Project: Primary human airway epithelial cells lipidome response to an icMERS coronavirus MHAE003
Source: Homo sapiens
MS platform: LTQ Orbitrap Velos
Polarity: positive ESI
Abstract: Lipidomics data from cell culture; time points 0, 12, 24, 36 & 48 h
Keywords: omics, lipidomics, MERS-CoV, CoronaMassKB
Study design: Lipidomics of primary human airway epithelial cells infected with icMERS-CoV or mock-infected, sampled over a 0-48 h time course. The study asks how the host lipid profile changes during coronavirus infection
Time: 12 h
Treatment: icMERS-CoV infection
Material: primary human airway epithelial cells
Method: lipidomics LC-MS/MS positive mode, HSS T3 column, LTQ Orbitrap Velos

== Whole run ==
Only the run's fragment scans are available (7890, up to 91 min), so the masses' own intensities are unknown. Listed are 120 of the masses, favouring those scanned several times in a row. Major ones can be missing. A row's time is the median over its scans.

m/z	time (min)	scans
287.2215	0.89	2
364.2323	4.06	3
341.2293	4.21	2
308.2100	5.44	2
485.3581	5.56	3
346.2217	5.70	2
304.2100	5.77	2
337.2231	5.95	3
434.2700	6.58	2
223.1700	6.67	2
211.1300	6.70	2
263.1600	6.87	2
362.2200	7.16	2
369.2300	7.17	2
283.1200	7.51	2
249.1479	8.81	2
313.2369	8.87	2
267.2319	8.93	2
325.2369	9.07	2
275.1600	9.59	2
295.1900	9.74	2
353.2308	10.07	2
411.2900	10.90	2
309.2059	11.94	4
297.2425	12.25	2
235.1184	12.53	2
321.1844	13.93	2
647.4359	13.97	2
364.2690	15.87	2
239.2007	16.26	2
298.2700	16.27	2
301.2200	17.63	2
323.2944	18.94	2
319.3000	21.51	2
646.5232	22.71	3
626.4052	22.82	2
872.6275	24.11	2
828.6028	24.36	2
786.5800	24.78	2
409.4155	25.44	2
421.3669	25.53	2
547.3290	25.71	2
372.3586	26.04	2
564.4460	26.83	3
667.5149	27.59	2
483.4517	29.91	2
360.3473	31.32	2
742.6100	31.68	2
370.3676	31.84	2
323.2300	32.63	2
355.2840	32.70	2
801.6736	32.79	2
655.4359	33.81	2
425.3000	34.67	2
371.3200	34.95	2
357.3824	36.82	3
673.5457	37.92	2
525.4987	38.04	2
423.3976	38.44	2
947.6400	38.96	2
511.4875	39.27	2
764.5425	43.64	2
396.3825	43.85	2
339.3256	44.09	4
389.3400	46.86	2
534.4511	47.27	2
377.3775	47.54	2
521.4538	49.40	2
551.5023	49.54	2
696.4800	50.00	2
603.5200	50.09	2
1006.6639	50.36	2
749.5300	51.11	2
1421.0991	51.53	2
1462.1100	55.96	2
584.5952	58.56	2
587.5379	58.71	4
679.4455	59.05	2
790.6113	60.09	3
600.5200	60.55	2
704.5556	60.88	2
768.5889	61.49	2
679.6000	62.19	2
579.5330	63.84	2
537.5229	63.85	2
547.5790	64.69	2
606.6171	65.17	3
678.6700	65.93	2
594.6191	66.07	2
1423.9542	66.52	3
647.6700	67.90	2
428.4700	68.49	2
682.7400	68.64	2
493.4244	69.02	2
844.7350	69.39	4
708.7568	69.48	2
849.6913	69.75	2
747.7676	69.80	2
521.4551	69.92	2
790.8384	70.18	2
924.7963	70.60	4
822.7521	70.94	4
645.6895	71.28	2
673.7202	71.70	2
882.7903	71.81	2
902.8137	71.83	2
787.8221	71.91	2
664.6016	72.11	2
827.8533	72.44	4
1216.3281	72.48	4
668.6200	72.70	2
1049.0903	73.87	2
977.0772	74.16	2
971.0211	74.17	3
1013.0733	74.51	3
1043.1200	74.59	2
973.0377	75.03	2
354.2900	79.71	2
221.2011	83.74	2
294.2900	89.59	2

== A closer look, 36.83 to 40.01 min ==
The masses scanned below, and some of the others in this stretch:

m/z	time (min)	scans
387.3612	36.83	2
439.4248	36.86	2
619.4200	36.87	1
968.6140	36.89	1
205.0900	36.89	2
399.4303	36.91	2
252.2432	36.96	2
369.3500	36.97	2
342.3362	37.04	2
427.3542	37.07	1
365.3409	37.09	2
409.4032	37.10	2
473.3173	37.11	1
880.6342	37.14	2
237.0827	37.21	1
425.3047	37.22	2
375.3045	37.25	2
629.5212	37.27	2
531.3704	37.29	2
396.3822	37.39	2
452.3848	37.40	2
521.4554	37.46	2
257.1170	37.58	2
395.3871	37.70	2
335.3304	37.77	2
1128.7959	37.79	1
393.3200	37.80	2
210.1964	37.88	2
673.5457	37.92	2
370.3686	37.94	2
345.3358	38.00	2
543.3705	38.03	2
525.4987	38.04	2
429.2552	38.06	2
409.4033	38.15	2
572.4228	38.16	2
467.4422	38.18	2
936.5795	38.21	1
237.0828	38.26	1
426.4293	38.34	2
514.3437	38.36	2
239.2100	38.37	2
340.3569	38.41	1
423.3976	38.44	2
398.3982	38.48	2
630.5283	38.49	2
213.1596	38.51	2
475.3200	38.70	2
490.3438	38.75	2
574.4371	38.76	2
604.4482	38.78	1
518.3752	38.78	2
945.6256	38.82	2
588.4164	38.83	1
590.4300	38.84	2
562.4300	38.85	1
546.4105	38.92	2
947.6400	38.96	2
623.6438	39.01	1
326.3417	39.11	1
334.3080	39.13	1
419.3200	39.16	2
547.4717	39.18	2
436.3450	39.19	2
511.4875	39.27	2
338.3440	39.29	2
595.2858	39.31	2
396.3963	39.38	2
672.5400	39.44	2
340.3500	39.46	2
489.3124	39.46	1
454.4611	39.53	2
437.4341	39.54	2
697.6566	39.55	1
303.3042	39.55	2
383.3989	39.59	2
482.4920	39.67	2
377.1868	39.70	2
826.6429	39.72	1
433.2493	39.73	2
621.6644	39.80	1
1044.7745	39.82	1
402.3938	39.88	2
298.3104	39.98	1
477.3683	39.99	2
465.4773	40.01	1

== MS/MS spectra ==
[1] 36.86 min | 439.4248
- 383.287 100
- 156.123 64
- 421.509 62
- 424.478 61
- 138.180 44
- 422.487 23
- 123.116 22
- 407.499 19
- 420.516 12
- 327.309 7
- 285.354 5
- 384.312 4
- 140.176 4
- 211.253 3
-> The ion is C27H55N2O2+. This scan alone may not settle the call. Some main peaks are unassigned, so the spectrum may be mixed.

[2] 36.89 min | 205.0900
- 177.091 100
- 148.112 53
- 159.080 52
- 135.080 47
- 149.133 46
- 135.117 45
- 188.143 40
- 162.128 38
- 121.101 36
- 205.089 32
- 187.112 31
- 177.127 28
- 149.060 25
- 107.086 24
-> No annotation.

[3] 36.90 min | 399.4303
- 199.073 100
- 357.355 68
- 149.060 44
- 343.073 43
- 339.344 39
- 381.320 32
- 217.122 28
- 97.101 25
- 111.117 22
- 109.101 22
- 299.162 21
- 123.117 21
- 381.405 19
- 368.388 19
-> By mass alone: 123.117 C9H15+, 111.117 C8H15+, 109.101 C8H13+, 97.101 C7H13+.

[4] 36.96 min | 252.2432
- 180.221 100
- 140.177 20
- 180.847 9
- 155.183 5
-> The ion is C15H30N3+. This scan alone may not settle the call. Some main peaks are unassigned, so the spectrum may be mixed.

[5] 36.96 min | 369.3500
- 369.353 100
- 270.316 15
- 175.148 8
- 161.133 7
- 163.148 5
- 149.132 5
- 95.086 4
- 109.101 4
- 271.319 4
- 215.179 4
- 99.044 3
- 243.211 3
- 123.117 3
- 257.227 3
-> Best ion formula, uncertain: C27H45+. This ion alone may not settle the call.
Annotated peaks:
- m/z 369.353 C27H45+ (precursor)
- m/z 257.227 C19H29+
- m/z 243.211 C18H27+
- m/z 215.179 C16H23+
- m/z 175.148 C13H19+
- m/z 163.148 C12H19+
- m/z 161.133 C12H17+
- m/z 149.132 C11H17+
- m/z 123.117 C9H15+
- m/z 109.101 C8H13+
- m/z 95.086 C7H11+

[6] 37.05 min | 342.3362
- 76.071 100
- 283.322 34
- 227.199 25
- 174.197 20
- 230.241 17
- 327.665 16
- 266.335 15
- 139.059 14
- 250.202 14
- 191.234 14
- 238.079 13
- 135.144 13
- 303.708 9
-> Best ion formula, uncertain: C21H44NO2+. Some main peaks are unassigned, so the spectrum may be mixed.

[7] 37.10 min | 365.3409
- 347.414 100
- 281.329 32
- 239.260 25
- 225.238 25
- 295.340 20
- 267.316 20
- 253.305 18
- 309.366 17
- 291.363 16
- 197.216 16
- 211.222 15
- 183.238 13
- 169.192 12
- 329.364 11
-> The ion is C24H45O2+. This scan alone may not settle the call. Some main peaks are unassigned, so the spectrum may be mixed.

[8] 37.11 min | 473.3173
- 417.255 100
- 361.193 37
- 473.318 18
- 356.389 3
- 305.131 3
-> C29H46O3P+; most likely C29H45O3P as [M+H]+. No structure assigned.
Annotated peaks:
- m/z 473.318 C29H46O3P+ (precursor)
- m/z 417.255 C25H38O3P+
- m/z 361.193 C21H30O3P+

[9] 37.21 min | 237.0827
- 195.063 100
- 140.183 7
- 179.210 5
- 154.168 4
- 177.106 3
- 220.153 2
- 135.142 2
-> Likely inorganic or metal-containing ion. This scan alone may not settle the call.

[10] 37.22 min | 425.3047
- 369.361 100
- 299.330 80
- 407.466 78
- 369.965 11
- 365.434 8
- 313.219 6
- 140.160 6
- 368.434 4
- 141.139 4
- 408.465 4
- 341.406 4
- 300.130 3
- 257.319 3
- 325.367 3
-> The ion is C28H41O3+. This scan alone may not settle the call. Some main peaks are unassigned, so the spectrum may be mixed.

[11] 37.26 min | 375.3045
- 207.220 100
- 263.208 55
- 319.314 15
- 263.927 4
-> Best ion formula, uncertain: C28H39+. This scan alone may not settle the call. Some main peaks are unassigned, so the spectrum may be mixed.

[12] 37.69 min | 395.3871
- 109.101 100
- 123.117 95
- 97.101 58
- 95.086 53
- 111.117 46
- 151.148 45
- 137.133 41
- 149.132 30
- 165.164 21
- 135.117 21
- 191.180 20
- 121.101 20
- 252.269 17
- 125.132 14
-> C26H51O2+; most likely C26H50O2 as [M+H]+. No structure assigned.
Annotated peaks:
- m/z 191.180 C14H23+
- m/z 165.164 C12H21+
- m/z 151.148 C11H19+
- m/z 149.132 C11H17+
- m/z 137.133 C10H17+
- m/z 135.117 C10H15+
- m/z 125.132 C9H17+
- m/z 123.117 C9H15+
- m/z 121.101 C9H13+
- m/z 111.117 C8H15+
- m/z 109.101 C8H13+
- m/z 97.101 C7H13+
- m/z 95.086 C7H11+

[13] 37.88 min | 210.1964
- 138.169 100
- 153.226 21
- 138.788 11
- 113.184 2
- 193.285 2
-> The ion is C12H24N3+. This scan alone may not settle the call. Some main peaks are unassigned, so the spectrum may be mixed.

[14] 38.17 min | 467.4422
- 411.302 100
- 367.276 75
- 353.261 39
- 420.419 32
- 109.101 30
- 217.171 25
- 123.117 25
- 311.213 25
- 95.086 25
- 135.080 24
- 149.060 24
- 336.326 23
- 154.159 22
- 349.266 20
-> By mass alone: 154.159 C10H20N+, 123.117 C9H15+, 109.101 C8H13+, 95.086 C7H11+.

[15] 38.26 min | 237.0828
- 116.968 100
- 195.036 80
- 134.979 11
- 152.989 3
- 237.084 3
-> Likely inorganic or metal-containing ion.

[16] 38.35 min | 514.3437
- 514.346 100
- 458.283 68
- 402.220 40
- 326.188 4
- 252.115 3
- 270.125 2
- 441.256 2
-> Ranked ion formulas (unconfirmed): C31H49NO3P+, score 0.20. Losses from the precursor: C4H8 to 458.283.

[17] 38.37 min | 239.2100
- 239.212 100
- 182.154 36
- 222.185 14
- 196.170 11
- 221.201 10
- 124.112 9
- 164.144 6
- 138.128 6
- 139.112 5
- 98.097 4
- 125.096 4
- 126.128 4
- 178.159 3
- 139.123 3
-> C14H27N2O+; most likely C14H26N2O as [M+H]+. No structure assigned.
Annotated peaks:
- m/z 239.212 C14H27N2O+ (precursor)
- m/z 222.185 C14H24NO+
- m/z 221.201 C14H25N2+
- m/z 196.170 C12H22NO+
- m/z 182.154 C11H20NO+
- m/z 178.159 C12H20N+
- m/z 164.144 C11H18N+
- m/z 139.123 C8H15N2+
- m/z 139.112 C9H15O+
- m/z 138.128 C9H16N+
- m/z 126.128 C8H16N+
- m/z 125.096 C8H13O+
- m/z 124.112 C8H14N+
- m/z 98.097 C6H12N+

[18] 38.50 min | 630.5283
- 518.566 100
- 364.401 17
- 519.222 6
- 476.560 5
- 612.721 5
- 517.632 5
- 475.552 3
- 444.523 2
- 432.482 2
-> Likely inorganic or metal-containing ion.

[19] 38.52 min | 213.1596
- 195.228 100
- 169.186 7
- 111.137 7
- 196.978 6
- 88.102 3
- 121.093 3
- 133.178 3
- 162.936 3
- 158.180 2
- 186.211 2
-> The ion is C11H21N2O2+. This scan alone may not settle the call. Some main peaks are unassigned, so the spectrum may be mixed.

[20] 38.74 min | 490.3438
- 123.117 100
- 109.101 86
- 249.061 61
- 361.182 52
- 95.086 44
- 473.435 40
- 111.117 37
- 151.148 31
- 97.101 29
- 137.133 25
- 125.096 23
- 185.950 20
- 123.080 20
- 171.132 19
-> By mass alone: 151.148 C11H19+, 137.133 C10H17+, 123.117 C9H15+, 111.117 C8H15+, 109.101 C8H13+, 97.101 C7H13+, 95.086 C7H11+.

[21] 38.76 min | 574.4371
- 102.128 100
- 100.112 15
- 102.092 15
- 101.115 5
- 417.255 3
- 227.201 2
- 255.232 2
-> Ranked ion formulas (unconfirmed): C35H61NO3P+, score 0.14. By mass alone: 102.128 C6H16N+, 102.092 C5H12NO+, 100.112 C6H14N+.

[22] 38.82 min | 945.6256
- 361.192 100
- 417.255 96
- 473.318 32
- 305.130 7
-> Best ion formula, uncertain: C58H91O6P2+. Likely class: Benzene and substituted derivatives.
Possible structures for C29H45O3P [2M+H]+ (probability):
- 29% bis(2,4-ditert-butylphenyl) methyl phosphite, COP(Oc1ccc(C(C)(C)C)cc1C(C)(C)C)Oc1ccc(C(C)(C)C)cc1C(C)(C)C
- 11% CC(C)(C)c1ccc(OP(C)(=O)Oc2ccc(C(C)(C)C)cc2C(C)(C)C)c(C(C)(C)C)c1
- 60% not listed
Annotated peaks:
- m/z 417.255 C25H38O3P+
- m/z 361.192 C21H30O3P+
- m/z 305.130 C17H22O3P+

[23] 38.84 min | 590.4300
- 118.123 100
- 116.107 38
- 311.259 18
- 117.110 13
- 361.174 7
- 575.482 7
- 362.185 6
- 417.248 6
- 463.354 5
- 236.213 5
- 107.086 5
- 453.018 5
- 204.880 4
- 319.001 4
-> Ranked ion formulas (unconfirmed): C37H56N3O3+, score 0.11. By mass alone: 118.123 C6H16NO+, 116.107 C6H14NO+.

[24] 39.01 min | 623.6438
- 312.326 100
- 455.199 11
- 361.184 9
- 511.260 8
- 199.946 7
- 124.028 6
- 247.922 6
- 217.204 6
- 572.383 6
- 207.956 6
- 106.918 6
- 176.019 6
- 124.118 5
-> Best ion formula, uncertain: C40H83N2O2+.
Annotated peaks:
- m/z 312.326 C20H42NO+

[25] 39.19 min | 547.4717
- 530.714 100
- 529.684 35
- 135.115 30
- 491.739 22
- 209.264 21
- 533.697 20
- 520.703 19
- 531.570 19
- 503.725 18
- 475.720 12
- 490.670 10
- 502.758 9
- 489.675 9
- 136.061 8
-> Best ion formula, uncertain: C35H63O4+.

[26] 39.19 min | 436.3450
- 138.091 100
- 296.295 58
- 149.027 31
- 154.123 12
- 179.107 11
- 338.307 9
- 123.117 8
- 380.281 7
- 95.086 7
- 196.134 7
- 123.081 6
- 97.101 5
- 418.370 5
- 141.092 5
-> Ranked ion formulas (unconfirmed): C23H50NO4S+, score 0.19. By mass alone: 154.123 C9H16NO+, 138.091 C8H12NO+, 123.117 C9H15+, 123.081 C8H11O+, 95.086 C7H11+.

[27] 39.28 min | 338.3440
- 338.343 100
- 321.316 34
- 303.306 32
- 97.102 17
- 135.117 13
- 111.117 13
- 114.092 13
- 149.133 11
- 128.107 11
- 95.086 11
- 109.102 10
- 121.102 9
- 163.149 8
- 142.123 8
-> By mass alone: 142.123 C8H16NO+, 135.117 C10H15+, 128.107 C7H14NO+, 121.102 C9H13+, 114.092 C6H12NO+, 111.117 C8H15+, 109.102 C8H13+, 97.102 C7H13+, 95.086 C7H11+.

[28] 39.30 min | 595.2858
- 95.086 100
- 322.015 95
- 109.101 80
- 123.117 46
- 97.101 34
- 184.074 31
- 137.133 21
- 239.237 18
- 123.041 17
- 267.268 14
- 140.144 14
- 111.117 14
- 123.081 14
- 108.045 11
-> By mass alone: 140.144 C9H18N+, 137.133 C10H17+, 123.117 C9H15+, 123.081 C8H11O+, 111.117 C8H15+, 109.101 C8H13+, 108.045 C6H6NO+, 97.101 C7H13+, 95.086 C7H11+.

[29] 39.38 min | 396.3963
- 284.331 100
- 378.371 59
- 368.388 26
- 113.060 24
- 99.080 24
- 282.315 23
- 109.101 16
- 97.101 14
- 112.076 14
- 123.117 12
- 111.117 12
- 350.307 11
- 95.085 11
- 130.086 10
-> By mass alone: 123.117 C9H15+, 113.060 C6H9O2+, 112.076 C6H10NO+, 111.117 C8H15+, 109.101 C8H13+, 99.080 C6H11O+, 97.101 C7H13+, 95.085 C7H11+.

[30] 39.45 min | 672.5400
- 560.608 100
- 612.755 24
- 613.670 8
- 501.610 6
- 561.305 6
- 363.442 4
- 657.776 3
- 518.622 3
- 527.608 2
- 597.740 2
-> Likely inorganic or metal-containing ion. This scan alone may not settle the call.

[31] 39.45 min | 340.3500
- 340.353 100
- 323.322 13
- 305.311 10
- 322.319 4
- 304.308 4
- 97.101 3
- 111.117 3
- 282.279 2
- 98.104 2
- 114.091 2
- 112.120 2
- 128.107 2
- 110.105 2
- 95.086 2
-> By mass alone: 128.107 C7H14NO+, 114.091 C6H12NO+, 111.117 C8H15+, 97.101 C7H13+, 95.086 C7H11+.

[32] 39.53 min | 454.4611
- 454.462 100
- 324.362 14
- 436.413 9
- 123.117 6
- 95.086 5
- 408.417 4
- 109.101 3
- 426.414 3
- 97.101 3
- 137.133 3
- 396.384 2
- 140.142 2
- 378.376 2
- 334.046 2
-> Best ion formula, uncertain: C29H60NO2+. This scan alone may not settle the call.
Annotated peaks:
- m/z 454.462 C29H60NO2+ (precursor)
- m/z 396.384 C25H50NO2+
- m/z 324.362 C22H46N+
- m/z 137.133 C10H17+
- m/z 123.117 C9H15+
- m/z 109.101 C8H13+
- m/z 97.101 C7H13+
- m/z 95.086 C7H11+

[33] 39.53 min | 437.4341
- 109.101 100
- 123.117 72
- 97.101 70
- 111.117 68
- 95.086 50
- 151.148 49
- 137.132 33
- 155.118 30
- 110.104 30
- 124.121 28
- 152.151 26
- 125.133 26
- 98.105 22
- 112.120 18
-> Best ion formula, uncertain: C29H57O2+.
Annotated peaks:
- m/z 151.148 C11H19+
- m/z 137.132 C10H17+
- m/z 125.133 C9H17+
- m/z 123.117 C9H15+
- m/z 111.117 C8H15+
- m/z 109.101 C8H13+
- m/z 97.101 C7H13+
- m/z 95.086 C7H11+

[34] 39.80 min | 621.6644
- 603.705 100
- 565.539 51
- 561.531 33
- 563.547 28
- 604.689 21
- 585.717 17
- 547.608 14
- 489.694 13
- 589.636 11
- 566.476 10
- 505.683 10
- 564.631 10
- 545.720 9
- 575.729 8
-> Likely inorganic or metal-containing ion.

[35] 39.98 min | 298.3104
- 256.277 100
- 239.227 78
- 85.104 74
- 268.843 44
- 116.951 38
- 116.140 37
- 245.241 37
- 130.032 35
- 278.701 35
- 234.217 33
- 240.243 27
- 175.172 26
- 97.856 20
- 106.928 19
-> The ion is C19H40NO+. Some main peaks are unassigned, so the spectrum may be mixed.

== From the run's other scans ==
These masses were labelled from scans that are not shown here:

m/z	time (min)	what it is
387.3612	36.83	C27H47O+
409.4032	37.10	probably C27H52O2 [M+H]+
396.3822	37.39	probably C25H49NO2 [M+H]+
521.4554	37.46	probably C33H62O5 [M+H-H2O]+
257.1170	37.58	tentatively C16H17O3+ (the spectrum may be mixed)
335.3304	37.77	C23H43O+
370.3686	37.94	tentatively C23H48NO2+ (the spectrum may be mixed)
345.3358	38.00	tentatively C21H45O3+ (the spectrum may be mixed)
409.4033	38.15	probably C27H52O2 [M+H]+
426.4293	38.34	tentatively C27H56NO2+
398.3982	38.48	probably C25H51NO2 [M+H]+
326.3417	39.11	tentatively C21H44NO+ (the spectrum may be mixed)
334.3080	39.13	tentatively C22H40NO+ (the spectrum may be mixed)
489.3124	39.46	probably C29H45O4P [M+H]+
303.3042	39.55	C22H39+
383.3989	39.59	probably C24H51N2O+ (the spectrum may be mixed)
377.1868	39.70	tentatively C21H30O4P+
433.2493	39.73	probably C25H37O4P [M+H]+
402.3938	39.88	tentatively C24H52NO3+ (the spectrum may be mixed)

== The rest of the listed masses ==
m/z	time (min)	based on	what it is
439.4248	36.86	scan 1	probably C27H55N2O2+ (the spectrum may be mixed)
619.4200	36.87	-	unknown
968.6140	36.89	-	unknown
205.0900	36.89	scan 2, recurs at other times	unknown (perhaps background, or a peak's tail)
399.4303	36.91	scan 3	unknown
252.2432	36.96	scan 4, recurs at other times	probably C15H30N3+ (the spectrum may be mixed) (perhaps background, or a peak's tail)
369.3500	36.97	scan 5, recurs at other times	tentatively C27H45+ (perhaps background, or a peak's tail)
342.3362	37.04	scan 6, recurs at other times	tentatively C21H44NO2+ (the spectrum may be mixed) (perhaps background, or a peak's tail)
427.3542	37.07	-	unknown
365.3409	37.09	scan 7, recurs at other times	probably C24H45O2+ (the spectrum may be mixed) (perhaps background, or a peak's tail)
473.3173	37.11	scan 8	probably C29H45O3P [M+H]+
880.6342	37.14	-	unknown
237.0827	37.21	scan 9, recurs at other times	probably an inorganic or metal-containing ion (perhaps background, or a peak's tail)
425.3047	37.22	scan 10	probably C28H41O3+ (the spectrum may be mixed)
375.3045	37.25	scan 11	tentatively C28H39+ (the spectrum may be mixed)
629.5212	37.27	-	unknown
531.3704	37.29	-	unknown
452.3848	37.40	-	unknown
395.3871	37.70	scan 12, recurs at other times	probably C26H50O2 [M+H]+ (perhaps background, or a peak's tail)
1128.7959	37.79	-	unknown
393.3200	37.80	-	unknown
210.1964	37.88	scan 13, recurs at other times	probably C12H24N3+ (the spectrum may be mixed) (perhaps background, or a peak's tail)
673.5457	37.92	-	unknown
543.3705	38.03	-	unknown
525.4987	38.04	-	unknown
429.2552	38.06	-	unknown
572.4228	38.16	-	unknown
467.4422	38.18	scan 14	unknown
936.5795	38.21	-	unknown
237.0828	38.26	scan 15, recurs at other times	probably an inorganic or metal-containing ion (perhaps background, or a peak's tail)
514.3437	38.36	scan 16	unknown
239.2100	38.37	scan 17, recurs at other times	probably C14H26N2O [M+H]+ (perhaps background, or a peak's tail)
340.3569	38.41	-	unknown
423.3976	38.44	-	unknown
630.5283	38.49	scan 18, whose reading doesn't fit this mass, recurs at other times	unknown (perhaps background, or a peak's tail)
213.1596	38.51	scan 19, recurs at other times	probably C11H21N2O2+ (the spectrum may be mixed) (perhaps background, or a peak's tail)
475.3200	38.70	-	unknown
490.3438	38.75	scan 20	unknown
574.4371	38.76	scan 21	unknown
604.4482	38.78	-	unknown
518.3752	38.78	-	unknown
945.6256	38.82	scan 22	tentatively C58H91O6P2+
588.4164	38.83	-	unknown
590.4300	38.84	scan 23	unknown
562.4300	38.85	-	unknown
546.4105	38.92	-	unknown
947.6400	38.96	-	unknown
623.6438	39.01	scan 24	tentatively C40H83N2O2+
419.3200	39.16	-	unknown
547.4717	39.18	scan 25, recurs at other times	tentatively C35H63O4+ (perhaps background, or a peak's tail)
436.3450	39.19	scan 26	unknown
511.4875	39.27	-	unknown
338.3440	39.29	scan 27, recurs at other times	unknown (perhaps background, or a peak's tail)
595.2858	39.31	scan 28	unknown
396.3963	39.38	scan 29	unknown
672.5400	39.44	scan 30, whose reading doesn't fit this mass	unknown
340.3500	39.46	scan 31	unknown
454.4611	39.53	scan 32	tentatively C29H60NO2+
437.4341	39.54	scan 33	tentatively C29H57O2+
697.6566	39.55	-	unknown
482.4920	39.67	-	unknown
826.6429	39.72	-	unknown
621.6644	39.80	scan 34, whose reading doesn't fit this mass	unknown
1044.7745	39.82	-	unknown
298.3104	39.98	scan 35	probably C19H40NO+ (the spectrum may be mixed)
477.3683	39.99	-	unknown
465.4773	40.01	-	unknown